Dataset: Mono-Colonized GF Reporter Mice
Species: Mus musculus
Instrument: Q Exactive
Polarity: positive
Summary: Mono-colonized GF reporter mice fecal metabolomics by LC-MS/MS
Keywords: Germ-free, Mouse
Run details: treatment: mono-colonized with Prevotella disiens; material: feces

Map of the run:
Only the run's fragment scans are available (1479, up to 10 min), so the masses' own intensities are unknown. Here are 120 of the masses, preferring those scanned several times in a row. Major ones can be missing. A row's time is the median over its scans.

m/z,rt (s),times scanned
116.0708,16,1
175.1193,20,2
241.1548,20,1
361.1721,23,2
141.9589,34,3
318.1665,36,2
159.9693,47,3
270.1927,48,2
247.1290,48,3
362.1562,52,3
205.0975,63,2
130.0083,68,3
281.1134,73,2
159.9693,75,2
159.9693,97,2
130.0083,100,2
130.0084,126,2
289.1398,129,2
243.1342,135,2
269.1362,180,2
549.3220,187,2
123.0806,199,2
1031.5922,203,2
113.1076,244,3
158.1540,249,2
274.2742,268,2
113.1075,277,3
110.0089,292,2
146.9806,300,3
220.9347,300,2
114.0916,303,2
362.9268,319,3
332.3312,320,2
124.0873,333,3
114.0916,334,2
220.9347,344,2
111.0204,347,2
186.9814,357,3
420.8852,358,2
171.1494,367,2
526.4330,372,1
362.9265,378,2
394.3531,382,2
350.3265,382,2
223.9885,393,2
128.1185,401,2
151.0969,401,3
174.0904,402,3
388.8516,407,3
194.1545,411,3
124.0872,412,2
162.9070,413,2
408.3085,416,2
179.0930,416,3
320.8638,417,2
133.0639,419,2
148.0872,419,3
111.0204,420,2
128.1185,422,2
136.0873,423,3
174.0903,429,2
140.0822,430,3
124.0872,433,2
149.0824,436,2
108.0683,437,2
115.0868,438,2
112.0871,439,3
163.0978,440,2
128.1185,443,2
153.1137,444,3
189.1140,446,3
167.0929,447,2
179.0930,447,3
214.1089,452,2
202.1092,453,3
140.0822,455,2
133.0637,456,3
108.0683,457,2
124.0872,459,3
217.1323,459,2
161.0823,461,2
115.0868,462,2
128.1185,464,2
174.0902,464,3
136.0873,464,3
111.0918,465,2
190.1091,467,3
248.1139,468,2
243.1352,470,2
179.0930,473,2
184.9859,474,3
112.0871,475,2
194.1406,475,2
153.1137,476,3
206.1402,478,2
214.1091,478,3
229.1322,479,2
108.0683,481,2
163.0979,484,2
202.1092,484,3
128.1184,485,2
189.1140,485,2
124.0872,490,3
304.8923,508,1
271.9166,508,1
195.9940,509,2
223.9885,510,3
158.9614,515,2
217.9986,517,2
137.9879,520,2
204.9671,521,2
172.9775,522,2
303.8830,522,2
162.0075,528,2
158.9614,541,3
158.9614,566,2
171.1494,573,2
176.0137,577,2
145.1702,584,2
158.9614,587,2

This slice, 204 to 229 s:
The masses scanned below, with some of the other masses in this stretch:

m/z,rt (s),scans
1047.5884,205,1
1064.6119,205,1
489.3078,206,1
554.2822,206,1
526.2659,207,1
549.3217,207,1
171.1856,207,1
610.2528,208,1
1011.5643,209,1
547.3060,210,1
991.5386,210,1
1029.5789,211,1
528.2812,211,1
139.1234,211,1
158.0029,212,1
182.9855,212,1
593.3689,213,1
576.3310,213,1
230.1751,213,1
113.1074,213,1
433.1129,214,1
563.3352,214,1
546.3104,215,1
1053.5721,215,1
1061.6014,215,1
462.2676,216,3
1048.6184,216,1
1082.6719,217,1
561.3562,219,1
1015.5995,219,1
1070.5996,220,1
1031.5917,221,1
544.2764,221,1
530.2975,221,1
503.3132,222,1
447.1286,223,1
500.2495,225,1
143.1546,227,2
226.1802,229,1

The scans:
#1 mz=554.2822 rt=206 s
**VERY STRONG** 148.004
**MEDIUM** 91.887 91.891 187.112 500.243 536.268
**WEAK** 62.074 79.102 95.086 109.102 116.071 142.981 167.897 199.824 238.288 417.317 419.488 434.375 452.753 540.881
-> By mass alone: 116.071 C5H10NO2+, 109.102 C8H13+, 95.086 C7H11+.

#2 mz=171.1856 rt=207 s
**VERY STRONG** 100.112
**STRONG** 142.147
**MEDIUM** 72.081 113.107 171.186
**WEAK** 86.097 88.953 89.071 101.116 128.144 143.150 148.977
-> Likely formula C10H22N2 ([M+H]+, ion C10H23N2+).
Chance of each structure for C10H22N2 [M+H]+:
  17% N,N,N',N'-tetraethylethene-1,2-diamine, CCN(C=CN(CC)CC)CC
  83% none of these
Peak formulas, by exact mass:
  171.186 = C10H23N2+ precursor
  128.144 = C8H18N+
  113.107 = C6H13N2+
  100.112 = C6H14N+
  86.097 = C5H12N+
  72.081 = C4H10N+

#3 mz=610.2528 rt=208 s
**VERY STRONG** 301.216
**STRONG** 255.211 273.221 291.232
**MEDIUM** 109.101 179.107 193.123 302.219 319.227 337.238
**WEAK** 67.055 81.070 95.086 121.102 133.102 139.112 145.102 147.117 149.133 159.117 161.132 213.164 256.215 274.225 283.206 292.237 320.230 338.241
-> Likely formula C26H40O13S ([M+NH4]+, ion C26H44NO13S+). Likely class: Prenol lipids.
Peak formulas, by exact mass:
  337.238 = C20H33O4+
  319.227 = C20H31O3+
  301.216 = C20H29O2+
  291.232 = C19H31O2+
  283.206 = C20H27O+
  273.221 = C19H29O+
  255.211 = C19H27+
  213.164 = C16H21+
  193.123 = C12H17O2+
  179.107 = C11H15O2+
  161.132 = C12H17+
  159.117 = C12H15+
  149.133 = C11H17+
  147.117 = C11H15+
  145.102 = C11H13+
  139.112 = C9H15O+
  133.102 = C10H13+
  121.102 = C9H13+
  109.101 = C8H13+
  95.086 = C7H11+
  81.070 = C6H9+
  67.055 = C5H7+

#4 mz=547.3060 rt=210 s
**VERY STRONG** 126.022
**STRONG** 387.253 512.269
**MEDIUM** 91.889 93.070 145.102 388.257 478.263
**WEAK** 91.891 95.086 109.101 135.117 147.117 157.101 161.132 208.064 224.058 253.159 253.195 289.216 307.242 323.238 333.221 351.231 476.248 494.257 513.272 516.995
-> Likely formula C26H43NO8S ([M+NH4]+, ion C26H47N2O8S+). This scan alone may not settle the call.
Peak formulas, by exact mass:
  512.269 = C26H42NO7S+
  494.257 = C26H40NO6S+
  476.248 = C26H38NO5S+
  387.253 = C24H35O4+
  289.216 = C19H29O2+
  253.195 = C19H25+
  208.064 = C7H14NO4S+
  161.132 = C12H17+
  157.101 = C12H13+
  147.117 = C11H15+
  145.102 = C11H13+
  135.117 = C10H15+
  126.022 = C2H8NO3S+
  109.101 = C8H13+
  95.086 = C7H11+
  93.070 = C7H9+

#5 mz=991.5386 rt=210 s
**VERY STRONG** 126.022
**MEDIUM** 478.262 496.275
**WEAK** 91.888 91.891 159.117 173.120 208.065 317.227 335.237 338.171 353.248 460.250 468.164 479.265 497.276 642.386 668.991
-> Best ion formula, uncertain: C52H83N2O12S2+.
Peak formulas, by exact mass:
  159.117 = C12H15+
  126.022 = C2H8NO3S+

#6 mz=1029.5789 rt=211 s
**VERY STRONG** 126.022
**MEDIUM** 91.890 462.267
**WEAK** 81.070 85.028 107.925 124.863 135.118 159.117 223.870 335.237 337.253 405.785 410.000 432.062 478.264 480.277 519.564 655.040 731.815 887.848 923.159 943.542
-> By mass alone: 159.117 C12H15+, 135.118 C10H15+, 85.028 C4H5O2+, 81.070 C6H9+.

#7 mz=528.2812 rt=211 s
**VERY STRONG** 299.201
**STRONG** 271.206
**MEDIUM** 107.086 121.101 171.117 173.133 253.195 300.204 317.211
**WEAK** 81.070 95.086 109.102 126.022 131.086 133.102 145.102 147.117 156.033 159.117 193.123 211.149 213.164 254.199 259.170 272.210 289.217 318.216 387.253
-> Likely formula C26H38O10 ([M+NH4]+, ion C26H42NO10+).
Peak formulas, by exact mass:
  387.253 = C24H35O4+
  317.211 = C20H29O3+
  299.201 = C20H27O2+
  289.217 = C19H29O2+
  271.206 = C19H27O+
  259.170 = C17H23O2+
  253.195 = C19H25+
  213.164 = C16H21+
  211.149 = C16H19+
  193.123 = C12H17O2+
  173.133 = C13H17+
  171.117 = C13H15+
  159.117 = C12H15+
  147.117 = C11H15+
  145.102 = C11H13+
  133.102 = C10H13+
  131.086 = C10H11+
  121.101 = C9H13+
  109.102 = C8H13+
  107.086 = C8H11+
  95.086 = C7H11+
  81.070 = C6H9+

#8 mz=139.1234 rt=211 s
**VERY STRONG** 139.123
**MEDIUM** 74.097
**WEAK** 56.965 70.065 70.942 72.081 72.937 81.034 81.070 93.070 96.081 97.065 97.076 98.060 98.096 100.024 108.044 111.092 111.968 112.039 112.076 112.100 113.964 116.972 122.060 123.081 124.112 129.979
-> Best ion formula, uncertain: C8H15N2+. This scan alone may not settle the call.
Peak formulas, by exact mass:
  139.123 = C8H15N2+ precursor
  111.092 = C6H11N2+
  98.096 = C6H12N+
  97.076 = C5H9N2+
  96.081 = C6H10N+
  93.070 = C7H9+
  81.070 = C6H9+
  74.097 = C4H12N+
  72.081 = C4H10N+
  70.065 = C4H8N+

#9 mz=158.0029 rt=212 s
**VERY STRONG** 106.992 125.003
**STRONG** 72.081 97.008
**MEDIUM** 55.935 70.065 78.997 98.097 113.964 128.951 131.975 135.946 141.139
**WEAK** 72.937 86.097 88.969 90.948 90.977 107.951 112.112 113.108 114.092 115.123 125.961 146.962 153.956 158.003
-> No confident match or formula.

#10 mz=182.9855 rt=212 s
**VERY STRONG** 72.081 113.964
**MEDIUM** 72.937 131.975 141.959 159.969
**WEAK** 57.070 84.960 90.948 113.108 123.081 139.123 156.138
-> Probably not a sample metabolite as such: iron adduct ion, FeC5H7N2O2+.

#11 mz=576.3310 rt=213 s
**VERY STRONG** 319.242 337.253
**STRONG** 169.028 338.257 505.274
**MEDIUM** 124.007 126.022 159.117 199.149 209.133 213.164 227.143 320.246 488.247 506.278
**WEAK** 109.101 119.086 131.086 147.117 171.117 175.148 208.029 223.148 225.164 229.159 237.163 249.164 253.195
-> By mass alone: 171.117 C13H15+, 159.117 C12H15+, 147.117 C11H15+, 131.086 C10H11+, 119.086 C9H11+, 109.101 C8H13+.

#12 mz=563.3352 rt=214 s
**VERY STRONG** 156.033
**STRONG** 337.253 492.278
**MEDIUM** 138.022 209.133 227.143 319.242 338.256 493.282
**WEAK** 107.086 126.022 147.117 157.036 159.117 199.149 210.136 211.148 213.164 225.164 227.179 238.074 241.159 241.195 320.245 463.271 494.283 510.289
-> Likely CC(CCC(=O)NC(CO)CS(=O)(=O)O)C1CCC2C3C(O)CC4CC(O)CCC4(C)C3CC(O)C12C (C27H47NO8S, [M+NH4]+). Likely class: Steroids and steroid derivatives.
Chance of each structure for C27H47NO8S [M+NH4]+:
  70% CC(CCC(=O)NC(CO)CS(=O)(=O)O)C1CCC2C3C(O)CC4CC(O)CCC4(C)C3CC(O)C12C
  30% none of these
Peak formulas, by exact mass:
  510.289 = C27H44NO6S+
  492.278 = C27H42NO5S+
  463.271 = C23H43O7S+
  241.195 = C18H25+
  238.074 = C8H16NO5S+
  227.179 = C17H23+
  227.143 = C16H19O+
  225.164 = C17H21+
  213.164 = C16H21+
  199.149 = C15H19+
  159.117 = C12H15+
  156.033 = C3H10NO4S+
  138.022 = C3H8NO3S+

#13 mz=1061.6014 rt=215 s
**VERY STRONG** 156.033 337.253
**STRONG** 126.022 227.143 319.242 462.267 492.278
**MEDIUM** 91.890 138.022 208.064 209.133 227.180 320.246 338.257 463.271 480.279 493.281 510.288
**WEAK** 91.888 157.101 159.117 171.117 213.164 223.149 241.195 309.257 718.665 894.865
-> By mass alone: 171.117 C13H15+, 159.117 C12H15+, 157.101 C12H13+.

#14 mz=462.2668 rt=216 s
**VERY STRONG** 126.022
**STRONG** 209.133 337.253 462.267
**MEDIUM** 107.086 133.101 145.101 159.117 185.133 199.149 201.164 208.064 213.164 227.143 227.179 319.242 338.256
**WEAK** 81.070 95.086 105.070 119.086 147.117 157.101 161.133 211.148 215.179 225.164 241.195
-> Best ion formula, uncertain: C26H40NO4S+.
Peak formulas, by exact mass:
  462.267 = C26H40NO4S+ precursor
  337.253 = C24H33O+
  319.242 = C24H31+
  241.195 = C18H25+
  227.179 = C17H23+
  227.143 = C16H19O+
  225.164 = C17H21+
  215.179 = C16H23+
  213.164 = C16H21+
  211.148 = C16H19+
  209.133 = C16H17+
  208.064 = C7H14NO4S+
  201.164 = C15H21+
  199.149 = C15H19+
  185.133 = C14H17+
  161.133 = C12H17+
  159.117 = C12H15+
  157.101 = C12H13+
  147.117 = C11H15+
  145.101 = C11H13+
  133.101 = C10H13+
  126.022 = C2H8NO3S+
  119.086 = C9H11+
  107.086 = C8H11+
  105.070 = C8H9+
  95.086 = C7H11+
  81.070 = C6H9+

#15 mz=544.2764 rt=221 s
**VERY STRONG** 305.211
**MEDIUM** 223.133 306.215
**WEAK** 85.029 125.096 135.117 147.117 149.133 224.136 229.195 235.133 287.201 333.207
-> Best ion formula, uncertain: C26H42NO11+.
Peak formulas, by exact mass:
  305.211 = C19H29O3+
  287.201 = C19H27O2+
  235.133 = C14H19O3+
  229.195 = C17H25+
  223.133 = C13H19O3+
  149.133 = C11H17+
  135.117 = C10H15+
  125.096 = C8H13O+

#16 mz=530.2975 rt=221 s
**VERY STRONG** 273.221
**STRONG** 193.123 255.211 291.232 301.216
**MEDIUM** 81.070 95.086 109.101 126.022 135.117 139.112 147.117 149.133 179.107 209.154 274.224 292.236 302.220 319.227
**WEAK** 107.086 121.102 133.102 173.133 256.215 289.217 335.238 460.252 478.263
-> By mass alone: 173.133 C13H17+, 149.133 C11H17+, 147.117 C11H15+, 139.112 C9H15O+, 135.117 C10H15+, 133.102 C10H13+, 121.102 C9H13+, 109.101 C8H13+, 107.086 C8H11+, 95.086 C7H11+, 81.070 C6H9+.

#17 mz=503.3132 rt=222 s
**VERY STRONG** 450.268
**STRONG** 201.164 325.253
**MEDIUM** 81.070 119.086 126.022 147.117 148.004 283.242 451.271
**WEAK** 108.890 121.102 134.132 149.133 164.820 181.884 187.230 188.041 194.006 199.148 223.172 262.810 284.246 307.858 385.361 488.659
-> Likely CC(CC(=O)NCCS(=O)(=O)O)C1CCC2C3C(O)CC4CC(O)CCC4(C)C3CCC12C or a close isomer (C25H43NO6S, [M+NH4]+). Likely class: Steroids and steroid derivatives.
Chance of each structure for C25H43NO6S [M+NH4]+:
  31% CC(CC(=O)NCCS(=O)(=O)O)C1CCC2C3C(O)CC4CC(O)CCC4(C)C3CCC12C
  7% CC(CC(=O)NCCS(=O)(=O)O)C1CCC2C1C(C)CC1C2C(O)CC2CC(O)CCC21C
  62% none of these
Peak formulas, by exact mass:
  450.268 = C25H40NO4S+
  325.253 = C23H33O+
  201.164 = C15H21+
  199.148 = C15H19+
  149.133 = C11H17+
  147.117 = C11H15+
  126.022 = C2H8NO3S+
  121.102 = C9H13+
  119.086 = C9H11+
  81.070 = C6H9+

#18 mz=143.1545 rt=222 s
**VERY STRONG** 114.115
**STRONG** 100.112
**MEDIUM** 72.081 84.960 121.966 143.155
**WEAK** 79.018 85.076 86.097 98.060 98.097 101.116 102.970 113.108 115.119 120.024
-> Likely formula C8H18N2 ([M+H]+, ion C8H19N2+).
Peak formulas, by exact mass:
  143.155 = C8H19N2+ precursor
  100.112 = C6H14N+
  98.097 = C6H12N+
  85.076 = C4H9N2+
  72.081 = C4H10N+

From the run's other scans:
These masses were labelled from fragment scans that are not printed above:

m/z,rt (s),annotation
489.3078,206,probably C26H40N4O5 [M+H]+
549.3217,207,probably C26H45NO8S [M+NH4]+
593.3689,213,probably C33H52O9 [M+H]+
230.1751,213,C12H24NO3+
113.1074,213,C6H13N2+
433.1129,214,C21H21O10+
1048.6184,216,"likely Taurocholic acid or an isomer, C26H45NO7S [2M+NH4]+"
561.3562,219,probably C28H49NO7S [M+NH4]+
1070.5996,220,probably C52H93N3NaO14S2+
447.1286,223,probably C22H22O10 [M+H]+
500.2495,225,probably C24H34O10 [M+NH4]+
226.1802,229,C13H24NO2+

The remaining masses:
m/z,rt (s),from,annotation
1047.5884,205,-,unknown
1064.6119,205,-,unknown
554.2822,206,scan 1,unknown
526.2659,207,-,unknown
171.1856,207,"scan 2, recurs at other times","probably C10H22N2 [M+H]+ (perhaps background, or a peak's tail)"
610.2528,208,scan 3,probably C26H40O13S [M+NH4]+
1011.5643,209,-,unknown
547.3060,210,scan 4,probably C26H43NO8S [M+NH4]+
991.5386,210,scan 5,tentatively C52H83N2O12S2+
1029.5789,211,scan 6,unknown
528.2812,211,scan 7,probably C26H38O10 [M+NH4]+
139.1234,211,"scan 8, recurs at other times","tentatively C8H15N2+ (perhaps background, or a peak's tail)"
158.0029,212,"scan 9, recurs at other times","unknown (perhaps background, or a peak's tail)"
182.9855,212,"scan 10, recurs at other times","probably an iron adduct ion (perhaps background, or a peak's tail)"
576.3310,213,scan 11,unknown
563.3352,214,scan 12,"likely CC(CCC(=O)NC(CO)CS(=O)(=O)O)C1CCC2C3C(O)CC4CC(O)CCC4(C)C3CC(O)C12C, C27H47NO8S [M+NH4]+"
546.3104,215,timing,probably [M+H]+ of the molecule that gives 563.3352 (C27H47NO8S)
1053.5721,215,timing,probably [2M+Na]+ of the molecule that gives 1048.6184 (likely Taurocholic acid or an isomer)
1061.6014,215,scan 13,unknown
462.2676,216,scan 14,tentatively C26H40NO4S+
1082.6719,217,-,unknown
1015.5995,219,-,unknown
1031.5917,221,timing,probably [2M+H]+ of the molecule that gives 1048.6184 (likely Taurocholic acid or an isomer)
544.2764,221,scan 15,tentatively C26H42NO11+
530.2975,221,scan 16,unknown
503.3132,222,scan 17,"likely CC(CC(=O)NCCS(=O)(=O)O)C1CCC2C3C(O)CC4CC(O)CCC4(C)C3CCC12C or an isomer, C25H43NO6S [M+NH4]+"
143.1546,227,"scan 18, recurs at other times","probably C8H18N2 [M+H]+ (perhaps background, or a peak's tail)"

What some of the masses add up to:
- At 214 s, 2 masses probably come from one molecule, likely CC(CCC(=O)NC(CO)CS(=O)(=O)O)C1CCC2C3C(O)CC4CC(O)CCC4(C)C3CC(O)C12C (C27H47NO8S): 563.3352 [M+NH4]+ and 546.3104 [M+H]+.
- At 216 s, 3 masses probably come from one molecule, likely Taurocholic acid or an isomer (C26H45NO7S): 1048.6184 [2M+NH4]+, 1031.5917 [2M+H]+ and 1053.5721 [2M+Na]+.